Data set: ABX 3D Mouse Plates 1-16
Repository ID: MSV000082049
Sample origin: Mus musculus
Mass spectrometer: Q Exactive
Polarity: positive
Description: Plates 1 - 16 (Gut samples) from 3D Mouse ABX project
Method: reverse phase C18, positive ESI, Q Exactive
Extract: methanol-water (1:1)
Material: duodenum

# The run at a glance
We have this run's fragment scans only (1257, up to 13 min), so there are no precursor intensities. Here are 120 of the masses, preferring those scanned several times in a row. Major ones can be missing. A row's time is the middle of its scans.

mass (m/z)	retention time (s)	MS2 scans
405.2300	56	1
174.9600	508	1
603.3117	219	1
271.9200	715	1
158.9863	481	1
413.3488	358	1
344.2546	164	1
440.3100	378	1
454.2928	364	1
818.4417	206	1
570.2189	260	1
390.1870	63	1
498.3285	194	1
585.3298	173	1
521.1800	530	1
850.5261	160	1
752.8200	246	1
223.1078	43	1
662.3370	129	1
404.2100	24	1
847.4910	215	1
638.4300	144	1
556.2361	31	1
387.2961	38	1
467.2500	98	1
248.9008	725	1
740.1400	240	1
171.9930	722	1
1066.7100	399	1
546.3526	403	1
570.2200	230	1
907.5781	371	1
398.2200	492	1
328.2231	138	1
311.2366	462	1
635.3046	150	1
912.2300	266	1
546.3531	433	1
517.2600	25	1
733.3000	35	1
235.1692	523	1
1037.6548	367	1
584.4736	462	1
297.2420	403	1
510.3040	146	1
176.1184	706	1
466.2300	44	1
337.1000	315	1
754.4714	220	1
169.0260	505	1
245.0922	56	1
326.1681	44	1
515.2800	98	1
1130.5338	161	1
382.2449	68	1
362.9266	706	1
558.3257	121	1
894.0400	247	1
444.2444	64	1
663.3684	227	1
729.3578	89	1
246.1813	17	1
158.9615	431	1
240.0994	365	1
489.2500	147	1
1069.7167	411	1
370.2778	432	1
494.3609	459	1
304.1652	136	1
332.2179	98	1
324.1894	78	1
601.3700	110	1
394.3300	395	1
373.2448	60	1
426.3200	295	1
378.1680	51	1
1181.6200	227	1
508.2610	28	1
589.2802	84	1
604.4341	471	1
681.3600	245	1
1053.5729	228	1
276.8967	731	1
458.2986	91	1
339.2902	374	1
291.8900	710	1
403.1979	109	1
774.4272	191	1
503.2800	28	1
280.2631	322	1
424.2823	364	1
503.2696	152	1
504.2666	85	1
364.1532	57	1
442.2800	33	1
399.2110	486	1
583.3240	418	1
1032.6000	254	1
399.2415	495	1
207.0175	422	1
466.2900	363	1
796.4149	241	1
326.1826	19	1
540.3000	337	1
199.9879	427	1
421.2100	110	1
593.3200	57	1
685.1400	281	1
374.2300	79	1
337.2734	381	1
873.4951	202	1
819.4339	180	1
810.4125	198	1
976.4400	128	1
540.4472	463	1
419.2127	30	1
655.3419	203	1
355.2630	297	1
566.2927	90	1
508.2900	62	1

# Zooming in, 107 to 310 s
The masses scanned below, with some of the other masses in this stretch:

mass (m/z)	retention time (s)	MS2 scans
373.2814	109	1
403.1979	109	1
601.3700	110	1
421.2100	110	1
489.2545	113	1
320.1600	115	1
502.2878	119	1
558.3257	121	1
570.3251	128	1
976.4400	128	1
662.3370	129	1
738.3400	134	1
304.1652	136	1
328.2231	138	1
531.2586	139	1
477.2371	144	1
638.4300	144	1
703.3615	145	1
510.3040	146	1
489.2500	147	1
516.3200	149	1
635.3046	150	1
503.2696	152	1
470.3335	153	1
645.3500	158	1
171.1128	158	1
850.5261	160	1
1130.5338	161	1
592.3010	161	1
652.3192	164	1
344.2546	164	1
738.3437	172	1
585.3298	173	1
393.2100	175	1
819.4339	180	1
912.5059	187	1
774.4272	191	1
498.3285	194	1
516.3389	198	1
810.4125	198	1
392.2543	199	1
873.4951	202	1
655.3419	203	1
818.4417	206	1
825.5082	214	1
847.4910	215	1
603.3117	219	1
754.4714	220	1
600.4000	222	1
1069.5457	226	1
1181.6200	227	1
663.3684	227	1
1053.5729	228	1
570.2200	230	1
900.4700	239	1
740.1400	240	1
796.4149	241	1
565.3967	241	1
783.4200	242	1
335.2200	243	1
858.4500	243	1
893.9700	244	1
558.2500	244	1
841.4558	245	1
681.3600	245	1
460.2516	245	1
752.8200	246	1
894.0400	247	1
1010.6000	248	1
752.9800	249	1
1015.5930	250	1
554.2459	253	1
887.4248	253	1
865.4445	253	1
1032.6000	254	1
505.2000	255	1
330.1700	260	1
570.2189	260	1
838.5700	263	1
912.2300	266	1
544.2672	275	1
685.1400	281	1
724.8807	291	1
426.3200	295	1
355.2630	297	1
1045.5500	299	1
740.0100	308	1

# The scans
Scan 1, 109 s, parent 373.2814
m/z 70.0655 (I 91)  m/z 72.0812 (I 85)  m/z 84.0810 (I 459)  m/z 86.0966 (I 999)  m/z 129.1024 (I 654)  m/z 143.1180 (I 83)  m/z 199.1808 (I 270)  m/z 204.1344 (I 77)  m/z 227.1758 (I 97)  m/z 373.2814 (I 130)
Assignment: [M+H]+ of C18H36N4O4; a weak lead is Lys-Ile-Leu, CCC(C)C(NC(=O)C(N)CCCCN)C(=O)NC(CC(C)C)C(=O)O or something close to it. Likely class: Polypeptides.
Annotated peaks:
70.0655 = C4H8N+
72.0812 = C4H10N+
84.0810 = C5H10N+
86.0966 = C5H12N+
143.1180 = C7H15N2O+
199.1808 = C11H23N2O+
204.1344 = C8H18N3O3+
227.1758 = C12H23N2O2+
373.2814 = C18H37N4O4+ (precursor)

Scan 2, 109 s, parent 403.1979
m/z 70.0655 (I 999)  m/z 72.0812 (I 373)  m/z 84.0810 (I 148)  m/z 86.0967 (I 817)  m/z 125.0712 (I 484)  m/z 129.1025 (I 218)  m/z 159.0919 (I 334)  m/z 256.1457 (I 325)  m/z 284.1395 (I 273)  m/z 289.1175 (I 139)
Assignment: [M+H]+ of C20H26N4O5; probably CC(O)C(NC(=O)C(Cc1c[nH]c2ccccc12)NC(=O)C1CCCN1)C(=O)O or a near isomer. Likely class: Carboxylic acids and derivatives.
Annotated peaks:
70.0655 = C4H8N+
72.0812 = C4H10N+
84.0810 = C5H10N+
86.0967 = C5H12N+
125.0712 = C6H9N2O+
159.0919 = C10H11N2+
284.1395 = C16H18N3O2+
289.1175 = C15H17N2O4+

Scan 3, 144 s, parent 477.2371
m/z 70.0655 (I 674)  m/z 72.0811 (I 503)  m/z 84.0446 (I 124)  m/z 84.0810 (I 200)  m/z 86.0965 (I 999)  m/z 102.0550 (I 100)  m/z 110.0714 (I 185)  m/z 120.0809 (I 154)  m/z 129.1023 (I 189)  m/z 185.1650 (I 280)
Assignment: Likely formula C20H36N4O7S ([M+H]+, ion C20H37N4O7S+).
Annotated peaks:
70.0655 = C4H8N+
72.0811 = C4H10N+
84.0446 = C4H6NO+
84.0810 = C5H10N+
86.0965 = C5H12N+
102.0550 = C4H8NO2+
110.0714 = C5H8N3+
120.0809 = C8H10N+
185.1650 = C10H21N2O+

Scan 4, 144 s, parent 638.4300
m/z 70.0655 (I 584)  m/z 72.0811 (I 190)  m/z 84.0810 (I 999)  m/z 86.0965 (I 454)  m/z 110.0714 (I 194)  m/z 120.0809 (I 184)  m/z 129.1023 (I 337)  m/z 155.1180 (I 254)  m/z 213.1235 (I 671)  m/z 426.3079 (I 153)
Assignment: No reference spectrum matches. Formula: undetermined. Low-mass fragments fit 155.1180 C8H15N2O+, 120.0809 C8H10N+, 110.0714 C5H8N3+, 86.0965 C5H12N+, 84.0810 C5H10N+, 72.0811 C4H10N+, 70.0655 C4H8N+.

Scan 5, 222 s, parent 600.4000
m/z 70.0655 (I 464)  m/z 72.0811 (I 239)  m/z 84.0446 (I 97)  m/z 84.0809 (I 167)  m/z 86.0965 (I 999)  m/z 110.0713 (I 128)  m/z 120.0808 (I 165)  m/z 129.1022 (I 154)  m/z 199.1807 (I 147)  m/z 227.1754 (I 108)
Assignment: Likely formula C29H53N5O8 ([M+H]+, ion C29H54N5O8+).
Annotated peaks:
70.0655 = C4H8N+
72.0811 = C4H10N+
84.0446 = C4H6NO+
84.0809 = C5H10N+
86.0965 = C5H12N+
110.0713 = C5H8N3+
120.0808 = C8H10N+
199.1807 = C11H23N2O+
227.1754 = C12H23N2O2+

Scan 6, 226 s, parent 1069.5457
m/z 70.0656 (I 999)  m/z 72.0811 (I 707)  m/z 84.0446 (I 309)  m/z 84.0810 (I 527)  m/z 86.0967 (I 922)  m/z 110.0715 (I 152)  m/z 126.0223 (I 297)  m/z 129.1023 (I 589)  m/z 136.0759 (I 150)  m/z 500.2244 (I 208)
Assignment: The ion is C52H90KN2O14S2+. Another ion of the same compound would help confirm this.
Annotated peaks:
70.0656 = C4H8N+
72.0811 = C4H10N+
84.0446 = C4H6NO+
84.0810 = C5H10N+
86.0967 = C5H12N+
126.0223 = C2H8NO3S+
136.0759 = C8H10NO+

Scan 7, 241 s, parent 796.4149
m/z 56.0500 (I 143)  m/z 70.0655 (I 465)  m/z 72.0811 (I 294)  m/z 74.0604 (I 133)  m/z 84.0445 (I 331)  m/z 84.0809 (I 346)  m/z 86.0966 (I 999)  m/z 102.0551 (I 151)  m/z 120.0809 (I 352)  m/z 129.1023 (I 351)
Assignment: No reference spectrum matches. Formula: undetermined. Low-mass fragments fit 120.0809 C8H10N+, 102.0551 C4H8NO2+, 86.0966 C5H12N+, 84.0809 C5H10N+, 84.0445 C4H6NO+, 74.0604 C3H8NO+, 72.0811 C4H10N+, 70.0655 C4H8N+, 56.0500 C3H6N+.

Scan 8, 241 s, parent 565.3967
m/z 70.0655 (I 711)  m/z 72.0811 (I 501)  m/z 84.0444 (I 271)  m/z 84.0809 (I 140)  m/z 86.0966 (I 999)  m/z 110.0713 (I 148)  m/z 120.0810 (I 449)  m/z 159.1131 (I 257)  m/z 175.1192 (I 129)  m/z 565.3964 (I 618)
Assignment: [M+H]+ of C30H52N4O6; a weak lead is Arg-CA, CC(CCC(=O)NC(CCCNC(=N)N)C(=O)O)C1CCC2C3C(O)CC4CC(O)CCC4(C)C3CC(O)C12C or something close to it. A better scan would help confirm this.
Annotated peaks:
70.0655 = C4H8N+
72.0811 = C4H10N+
84.0444 = C4H6NO+
84.0809 = C5H10N+
86.0966 = C5H12N+
110.0713 = C5H8N3+
120.0810 = C8H10N+
159.1131 = C7H15N2O2+
175.1192 = C6H15N4O2+
565.3964 = C30H53N4O6+ (precursor)

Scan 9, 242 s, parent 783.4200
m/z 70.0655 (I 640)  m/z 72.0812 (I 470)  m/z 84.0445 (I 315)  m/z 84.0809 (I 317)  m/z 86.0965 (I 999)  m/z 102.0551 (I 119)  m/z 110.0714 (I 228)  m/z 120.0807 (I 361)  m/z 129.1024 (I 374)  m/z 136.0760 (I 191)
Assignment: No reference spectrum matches. Formula: undetermined. Low-mass fragments fit 136.0760 C8H10NO+, 120.0807 C8H10N+, 110.0714 C5H8N3+, 102.0551 C4H8NO2+, 86.0965 C5H12N+, 84.0809 C5H10N+, 84.0445 C4H6NO+, 72.0812 C4H10N+, 70.0655 C4H8N+.

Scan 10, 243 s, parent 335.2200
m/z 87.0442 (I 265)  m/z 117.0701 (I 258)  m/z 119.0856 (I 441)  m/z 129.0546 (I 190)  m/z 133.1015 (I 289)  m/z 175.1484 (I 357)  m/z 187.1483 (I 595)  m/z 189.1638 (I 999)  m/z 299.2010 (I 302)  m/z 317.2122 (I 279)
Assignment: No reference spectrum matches. Formula: undetermined. Low-mass fragments fit 133.1015 C10H13+, 129.0546 C6H9O3+, 119.0856 C9H11+, 117.0701 C9H9+, 87.0442 C4H7O2+.

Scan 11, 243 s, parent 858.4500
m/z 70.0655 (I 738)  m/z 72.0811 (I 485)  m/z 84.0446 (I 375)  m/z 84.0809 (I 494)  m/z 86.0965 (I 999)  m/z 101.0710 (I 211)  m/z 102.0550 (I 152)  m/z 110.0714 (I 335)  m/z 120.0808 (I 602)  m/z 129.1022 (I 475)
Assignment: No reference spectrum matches. Formula: undetermined. Low-mass fragments fit 120.0808 C8H10N+, 110.0714 C5H8N3+, 102.0550 C4H8NO2+, 101.0710 C4H9N2O+, 86.0965 C5H12N+, 84.0809 C5H10N+, 84.0446 C4H6NO+, 72.0811 C4H10N+, 70.0655 C4H8N+.

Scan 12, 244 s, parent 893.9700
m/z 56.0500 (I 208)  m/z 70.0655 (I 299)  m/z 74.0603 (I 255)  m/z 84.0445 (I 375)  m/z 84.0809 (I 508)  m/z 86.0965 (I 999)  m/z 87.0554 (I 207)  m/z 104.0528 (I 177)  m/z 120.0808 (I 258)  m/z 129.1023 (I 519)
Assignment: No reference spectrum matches. Formula: undetermined. Low-mass fragments fit 120.0808 C8H10N+, 87.0554 C3H7N2O+, 86.0965 C5H12N+, 84.0809 C5H10N+, 84.0445 C4H6NO+, 74.0603 C3H8NO+, 70.0655 C4H8N+, 56.0500 C3H6N+.

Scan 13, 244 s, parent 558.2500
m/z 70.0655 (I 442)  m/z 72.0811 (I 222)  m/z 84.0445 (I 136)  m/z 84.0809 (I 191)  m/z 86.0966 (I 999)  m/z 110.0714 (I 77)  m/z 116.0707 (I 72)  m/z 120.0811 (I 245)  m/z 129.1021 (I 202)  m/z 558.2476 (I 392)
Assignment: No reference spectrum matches. Ranked ion formulas (unconfirmed): C21H40N3O14+, score 0.55. Under C21H40N3O14+: fragments: 120.0811 C8H10N+, 116.0707 C5H10NO2+, 110.0714 C5H8N3+, 86.0966 C5H12N+, 84.0809 C5H10N+, 84.0445 C4H6NO+, 72.0811 C4H10N+, 70.0655 C4H8N+.

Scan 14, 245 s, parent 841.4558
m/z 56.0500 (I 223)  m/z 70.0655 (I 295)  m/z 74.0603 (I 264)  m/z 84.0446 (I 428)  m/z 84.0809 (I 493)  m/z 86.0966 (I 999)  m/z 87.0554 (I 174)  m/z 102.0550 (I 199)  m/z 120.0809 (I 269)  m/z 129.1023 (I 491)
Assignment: Tentative composition C42H62N7O11+. What was isolated is the M+1 isotope of that ion.

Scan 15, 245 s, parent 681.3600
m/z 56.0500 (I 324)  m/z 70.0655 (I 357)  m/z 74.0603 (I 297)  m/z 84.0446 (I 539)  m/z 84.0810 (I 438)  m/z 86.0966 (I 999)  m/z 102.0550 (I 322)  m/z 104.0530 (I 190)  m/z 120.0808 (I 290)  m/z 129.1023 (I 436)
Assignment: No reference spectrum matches. Formula: undetermined. Low-mass fragments fit 120.0808 C8H10N+, 102.0550 C4H8NO2+, 86.0966 C5H12N+, 84.0810 C5H10N+, 84.0446 C4H6NO+, 74.0603 C3H8NO+, 70.0655 C4H8N+, 56.0500 C3H6N+.

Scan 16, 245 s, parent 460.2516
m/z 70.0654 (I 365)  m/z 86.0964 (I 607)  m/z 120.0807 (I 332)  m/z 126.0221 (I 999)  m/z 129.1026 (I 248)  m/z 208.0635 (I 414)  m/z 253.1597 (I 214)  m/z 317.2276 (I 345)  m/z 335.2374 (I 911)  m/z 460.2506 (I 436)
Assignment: Tentative composition C26H38NO4S+. Another ion of the same compound would help confirm this.
Annotated peaks:
70.0654 = C4H8N+
86.0964 = C5H12N+
120.0807 = C8H10N+
126.0221 = C2H8NO3S+
208.0635 = C7H14NO4S+
253.1597 = C18H21O+
317.2276 = C24H29+
335.2374 = C24H31O+
460.2506 = C26H38NO4S+ (precursor)

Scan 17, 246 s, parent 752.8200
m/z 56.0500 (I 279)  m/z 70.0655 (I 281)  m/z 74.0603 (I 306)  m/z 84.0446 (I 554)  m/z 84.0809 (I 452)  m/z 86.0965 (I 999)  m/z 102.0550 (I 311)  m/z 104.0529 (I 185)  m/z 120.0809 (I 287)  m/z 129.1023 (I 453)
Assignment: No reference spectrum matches. Formula: undetermined. Low-mass fragments fit 120.0809 C8H10N+, 102.0550 C4H8NO2+, 86.0965 C5H12N+, 84.0809 C5H10N+, 84.0446 C4H6NO+, 74.0603 C3H8NO+, 70.0655 C4H8N+, 56.0500 C3H6N+.

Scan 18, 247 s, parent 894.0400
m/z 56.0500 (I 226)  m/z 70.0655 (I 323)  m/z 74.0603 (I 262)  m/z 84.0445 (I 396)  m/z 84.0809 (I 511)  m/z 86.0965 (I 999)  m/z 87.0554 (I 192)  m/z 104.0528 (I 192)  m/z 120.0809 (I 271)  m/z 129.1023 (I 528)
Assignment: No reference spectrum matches. Formula: undetermined. Low-mass fragments fit 120.0809 C8H10N+, 87.0554 C3H7N2O+, 86.0965 C5H12N+, 84.0809 C5H10N+, 84.0445 C4H6NO+, 74.0603 C3H8NO+, 70.0655 C4H8N+, 56.0500 C3H6N+.

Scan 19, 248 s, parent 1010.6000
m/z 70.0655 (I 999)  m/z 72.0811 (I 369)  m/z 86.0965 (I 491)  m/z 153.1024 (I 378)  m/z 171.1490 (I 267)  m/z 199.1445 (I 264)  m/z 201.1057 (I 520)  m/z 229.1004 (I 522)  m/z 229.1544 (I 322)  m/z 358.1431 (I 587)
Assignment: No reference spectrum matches. Formula: undetermined. Low-mass fragments fit 153.1024 C8H13N2O+, 86.0965 C5H12N+, 72.0811 C4H10N+, 70.0655 C4H8N+.

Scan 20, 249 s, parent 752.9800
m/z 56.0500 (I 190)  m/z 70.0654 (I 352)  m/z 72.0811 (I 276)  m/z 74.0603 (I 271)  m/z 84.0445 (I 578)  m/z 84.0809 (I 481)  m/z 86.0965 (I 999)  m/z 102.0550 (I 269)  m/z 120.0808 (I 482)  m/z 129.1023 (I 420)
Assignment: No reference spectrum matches. Formula: undetermined. Low-mass fragments fit 120.0808 C8H10N+, 102.0550 C4H8NO2+, 86.0965 C5H12N+, 84.0809 C5H10N+, 84.0445 C4H6NO+, 74.0603 C3H8NO+, 72.0811 C4H10N+, 70.0654 C4H8N+, 56.0500 C3H6N+.

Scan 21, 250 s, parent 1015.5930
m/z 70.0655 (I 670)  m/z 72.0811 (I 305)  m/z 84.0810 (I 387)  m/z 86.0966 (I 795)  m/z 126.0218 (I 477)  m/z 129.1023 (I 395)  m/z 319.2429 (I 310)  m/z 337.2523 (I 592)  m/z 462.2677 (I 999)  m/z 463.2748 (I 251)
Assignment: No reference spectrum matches. Formula: undetermined. Low-mass fragments fit 86.0966 C5H12N+, 84.0810 C5H10N+, 72.0811 C4H10N+, 70.0655 C4H8N+.

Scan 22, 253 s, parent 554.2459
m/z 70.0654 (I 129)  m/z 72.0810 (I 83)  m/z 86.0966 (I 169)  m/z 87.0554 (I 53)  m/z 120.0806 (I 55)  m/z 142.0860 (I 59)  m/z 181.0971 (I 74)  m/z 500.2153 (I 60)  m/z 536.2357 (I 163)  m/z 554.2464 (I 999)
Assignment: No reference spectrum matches. Ranked ion formulas (unconfirmed): C24H36N5O10+, score 0.30. Neutral losses: H2O to 536.2357, 3 H2O to 500.2153. Low-mass fragments fit 120.0806 C8H10N+, 87.0554 C3H7N2O+, 86.0966 C5H12N+, 72.0810 C4H10N+, 70.0654 C4H8N+.

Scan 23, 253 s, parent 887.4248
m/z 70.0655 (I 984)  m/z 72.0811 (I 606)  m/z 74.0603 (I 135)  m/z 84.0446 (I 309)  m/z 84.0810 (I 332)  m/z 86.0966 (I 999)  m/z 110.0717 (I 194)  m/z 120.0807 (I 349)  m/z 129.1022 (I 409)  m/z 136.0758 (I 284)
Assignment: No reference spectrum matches. Formula: undetermined. Low-mass fragments fit 136.0758 C8H10NO+, 120.0807 C8H10N+, 110.0717 C5H8N3+, 86.0966 C5H12N+, 84.0810 C5H10N+, 84.0446 C4H6NO+, 74.0603 C3H8NO+, 72.0811 C4H10N+, 70.0655 C4H8N+.

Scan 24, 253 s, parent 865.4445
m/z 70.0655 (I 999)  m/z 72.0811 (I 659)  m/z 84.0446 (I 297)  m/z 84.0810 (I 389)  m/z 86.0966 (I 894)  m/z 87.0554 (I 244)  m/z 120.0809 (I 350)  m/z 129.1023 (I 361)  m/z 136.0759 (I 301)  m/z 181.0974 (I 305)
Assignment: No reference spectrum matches. Formula: undetermined. Low-mass fragments fit 136.0759 C8H10NO+, 120.0809 C8H10N+, 87.0554 C3H7N2O+, 86.0966 C5H12N+, 84.0810 C5H10N+, 84.0446 C4H6NO+, 72.0811 C4H10N+, 70.0655 C4H8N+.

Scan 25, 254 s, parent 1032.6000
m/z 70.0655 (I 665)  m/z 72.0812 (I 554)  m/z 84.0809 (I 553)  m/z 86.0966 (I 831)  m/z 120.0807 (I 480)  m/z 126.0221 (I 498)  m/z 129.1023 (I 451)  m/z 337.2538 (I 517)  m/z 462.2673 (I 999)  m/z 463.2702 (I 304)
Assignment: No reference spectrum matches. Formula: undetermined. Low-mass fragments fit 120.0807 C8H10N+, 86.0966 C5H12N+, 84.0809 C5H10N+, 72.0812 C4H10N+, 70.0655 C4H8N+.

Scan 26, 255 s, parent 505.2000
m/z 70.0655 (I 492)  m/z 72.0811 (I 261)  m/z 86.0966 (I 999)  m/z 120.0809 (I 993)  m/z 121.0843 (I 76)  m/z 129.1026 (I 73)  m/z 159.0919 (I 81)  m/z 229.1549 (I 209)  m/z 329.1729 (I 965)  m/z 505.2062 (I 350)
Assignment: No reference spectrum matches. Formula: undetermined. Low-mass fragments fit 159.0919 C10H11N2+, 120.0809 C8H10N+, 86.0966 C5H12N+, 72.0811 C4H10N+, 70.0655 C4H8N+.

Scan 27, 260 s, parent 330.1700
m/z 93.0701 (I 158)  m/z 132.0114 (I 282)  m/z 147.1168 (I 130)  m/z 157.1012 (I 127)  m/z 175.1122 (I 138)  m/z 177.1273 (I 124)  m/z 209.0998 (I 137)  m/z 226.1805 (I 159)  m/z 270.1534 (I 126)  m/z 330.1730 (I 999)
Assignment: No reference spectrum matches. Formula: undetermined. Low-mass fragments fit 157.1012 C12H13+, 147.1168 C11H15+, 93.0701 C7H9+.

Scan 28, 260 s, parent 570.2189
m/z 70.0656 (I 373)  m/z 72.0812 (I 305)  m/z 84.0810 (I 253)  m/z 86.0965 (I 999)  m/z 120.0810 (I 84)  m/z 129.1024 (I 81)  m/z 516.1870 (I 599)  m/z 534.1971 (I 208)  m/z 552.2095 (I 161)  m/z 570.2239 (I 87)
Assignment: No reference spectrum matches. Formula: undetermined. Neutral losses: H2O to 552.2095, 2 H2O to 534.1971, 3 H2O to 516.1870. Low-mass fragments fit 120.0810 C8H10N+, 86.0965 C5H12N+, 84.0810 C5H10N+, 72.0812 C4H10N+, 70.0656 C4H8N+.

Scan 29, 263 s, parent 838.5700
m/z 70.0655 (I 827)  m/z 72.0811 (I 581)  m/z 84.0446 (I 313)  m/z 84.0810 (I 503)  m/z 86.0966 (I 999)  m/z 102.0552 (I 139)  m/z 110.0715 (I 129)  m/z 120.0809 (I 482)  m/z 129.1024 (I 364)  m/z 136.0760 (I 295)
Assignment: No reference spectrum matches. Formula: undetermined. Low-mass fragments fit 136.0760 C8H10NO+, 120.0809 C8H10N+, 110.0715 C5H8N3+, 102.0552 C4H8NO2+, 86.0966 C5H12N+, 84.0810 C5H10N+, 84.0446 C4H6NO+, 72.0811 C4H10N+, 70.0655 C4H8N+.

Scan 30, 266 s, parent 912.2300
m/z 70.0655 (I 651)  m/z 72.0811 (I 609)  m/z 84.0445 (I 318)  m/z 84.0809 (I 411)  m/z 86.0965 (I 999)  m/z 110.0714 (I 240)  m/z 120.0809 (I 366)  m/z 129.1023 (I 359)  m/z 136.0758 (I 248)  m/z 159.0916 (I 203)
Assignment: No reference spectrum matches. Formula: undetermined. Low-mass fragments fit 159.0916 C10H11N2+, 136.0758 C8H10NO+, 120.0809 C8H10N+, 110.0714 C5H8N3+, 86.0965 C5H12N+, 84.0809 C5H10N+, 84.0445 C4H6NO+, 72.0811 C4H10N+, 70.0655 C4H8N+.

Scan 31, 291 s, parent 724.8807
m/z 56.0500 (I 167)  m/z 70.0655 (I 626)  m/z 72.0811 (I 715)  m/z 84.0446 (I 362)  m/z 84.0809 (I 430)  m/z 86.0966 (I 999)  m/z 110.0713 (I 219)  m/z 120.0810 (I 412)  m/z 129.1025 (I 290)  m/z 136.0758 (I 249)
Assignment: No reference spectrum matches. Formula: undetermined. Low-mass fragments fit 136.0758 C8H10NO+, 120.0810 C8H10N+, 110.0713 C5H8N3+, 86.0966 C5H12N+, 84.0809 C5H10N+, 84.0446 C4H6NO+, 72.0811 C4H10N+, 70.0655 C4H8N+, 56.0500 C3H6N+.

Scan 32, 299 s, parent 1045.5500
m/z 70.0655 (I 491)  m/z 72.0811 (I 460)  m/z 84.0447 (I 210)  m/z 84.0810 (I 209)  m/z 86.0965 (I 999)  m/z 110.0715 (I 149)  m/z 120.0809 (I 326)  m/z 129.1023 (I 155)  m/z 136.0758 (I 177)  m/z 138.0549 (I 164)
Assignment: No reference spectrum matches. Formula: undetermined. Low-mass fragments fit 138.0549 C7H8NO2+, 136.0758 C8H10NO+, 120.0809 C8H10N+, 110.0715 C5H8N3+, 86.0965 C5H12N+, 84.0810 C5H10N+, 84.0447 C4H6NO+, 72.0811 C4H10N+, 70.0655 C4H8N+.

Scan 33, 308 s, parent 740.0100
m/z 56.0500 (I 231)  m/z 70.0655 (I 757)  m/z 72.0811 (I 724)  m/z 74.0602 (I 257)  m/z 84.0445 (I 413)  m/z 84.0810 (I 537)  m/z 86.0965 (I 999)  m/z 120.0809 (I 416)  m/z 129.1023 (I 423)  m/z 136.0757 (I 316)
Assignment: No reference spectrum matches. Formula: undetermined. Low-mass fragments fit 136.0757 C8H10NO+, 120.0809 C8H10N+, 86.0965 C5H12N+, 84.0810 C5H10N+, 84.0445 C4H6NO+, 74.0602 C3H8NO+, 72.0811 C4H10N+, 70.0655 C4H8N+, 56.0500 C3H6N+.

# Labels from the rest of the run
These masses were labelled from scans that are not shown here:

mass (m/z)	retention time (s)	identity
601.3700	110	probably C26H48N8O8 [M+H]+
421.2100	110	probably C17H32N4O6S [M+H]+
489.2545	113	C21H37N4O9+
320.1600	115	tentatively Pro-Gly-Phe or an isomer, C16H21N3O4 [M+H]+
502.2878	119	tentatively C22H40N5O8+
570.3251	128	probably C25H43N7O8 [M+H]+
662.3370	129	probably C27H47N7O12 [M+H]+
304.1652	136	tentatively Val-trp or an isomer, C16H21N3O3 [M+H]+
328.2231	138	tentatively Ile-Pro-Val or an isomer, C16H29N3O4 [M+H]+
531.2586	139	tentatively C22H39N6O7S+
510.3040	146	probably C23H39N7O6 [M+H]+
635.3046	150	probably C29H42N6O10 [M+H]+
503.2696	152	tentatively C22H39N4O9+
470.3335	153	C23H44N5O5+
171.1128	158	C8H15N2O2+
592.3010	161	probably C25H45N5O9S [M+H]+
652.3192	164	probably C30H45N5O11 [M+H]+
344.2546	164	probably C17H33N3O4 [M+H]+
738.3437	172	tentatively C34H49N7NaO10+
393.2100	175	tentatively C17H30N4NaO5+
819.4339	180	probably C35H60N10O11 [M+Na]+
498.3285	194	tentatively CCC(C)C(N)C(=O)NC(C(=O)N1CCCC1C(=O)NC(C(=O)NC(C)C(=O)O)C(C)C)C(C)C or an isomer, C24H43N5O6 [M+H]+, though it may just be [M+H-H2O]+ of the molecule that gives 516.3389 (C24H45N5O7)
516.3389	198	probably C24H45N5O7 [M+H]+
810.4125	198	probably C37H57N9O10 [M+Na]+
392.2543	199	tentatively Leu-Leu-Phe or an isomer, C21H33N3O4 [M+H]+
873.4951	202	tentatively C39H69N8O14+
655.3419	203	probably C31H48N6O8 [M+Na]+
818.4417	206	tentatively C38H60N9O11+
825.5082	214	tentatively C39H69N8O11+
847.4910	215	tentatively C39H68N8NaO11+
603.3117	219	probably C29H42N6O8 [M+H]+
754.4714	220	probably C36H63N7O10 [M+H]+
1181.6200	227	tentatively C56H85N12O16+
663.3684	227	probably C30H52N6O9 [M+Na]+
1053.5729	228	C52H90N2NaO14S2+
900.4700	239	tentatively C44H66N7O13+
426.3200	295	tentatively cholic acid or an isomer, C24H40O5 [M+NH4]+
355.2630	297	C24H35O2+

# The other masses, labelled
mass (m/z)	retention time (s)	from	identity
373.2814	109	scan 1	tentatively Lys-Ile-Leu or an isomer, C18H36N4O4 [M+H]+
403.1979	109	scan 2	likely CC(O)C(NC(=O)C(Cc1c[nH]c2ccccc12)NC(=O)C1CCCN1)C(=O)O or an isomer, C20H26N4O5 [M+H]+
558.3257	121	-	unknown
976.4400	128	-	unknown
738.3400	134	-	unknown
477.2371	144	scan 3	probably C20H36N4O7S [M+H]+
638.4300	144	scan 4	unknown
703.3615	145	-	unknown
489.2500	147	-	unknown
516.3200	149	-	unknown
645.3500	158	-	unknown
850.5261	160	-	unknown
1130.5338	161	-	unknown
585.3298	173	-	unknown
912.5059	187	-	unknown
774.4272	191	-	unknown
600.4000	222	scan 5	probably C29H53N5O8 [M+H]+
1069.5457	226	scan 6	probably C52H90KN2O14S2+
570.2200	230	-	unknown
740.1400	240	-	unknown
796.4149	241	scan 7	unknown
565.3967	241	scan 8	tentatively Arg-CA or an isomer, C30H52N4O6 [M+H]+
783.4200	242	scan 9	unknown
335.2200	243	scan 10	unknown
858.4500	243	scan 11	unknown
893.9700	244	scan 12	unknown
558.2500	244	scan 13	unknown
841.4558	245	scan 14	perhaps an isotope peak of C42H62N7O11+
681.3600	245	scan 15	unknown
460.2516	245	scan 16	tentatively C26H38NO4S+
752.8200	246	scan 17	unknown
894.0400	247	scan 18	unknown
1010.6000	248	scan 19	unknown
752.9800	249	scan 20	unknown
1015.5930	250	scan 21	unknown
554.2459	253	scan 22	unknown
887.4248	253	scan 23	unknown
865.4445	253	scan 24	unknown
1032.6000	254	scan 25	unknown
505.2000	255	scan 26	unknown
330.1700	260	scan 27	unknown
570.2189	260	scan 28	unknown
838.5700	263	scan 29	unknown
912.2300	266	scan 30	unknown
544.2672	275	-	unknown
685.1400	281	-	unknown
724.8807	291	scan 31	unknown
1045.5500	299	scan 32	unknown
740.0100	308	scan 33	unknown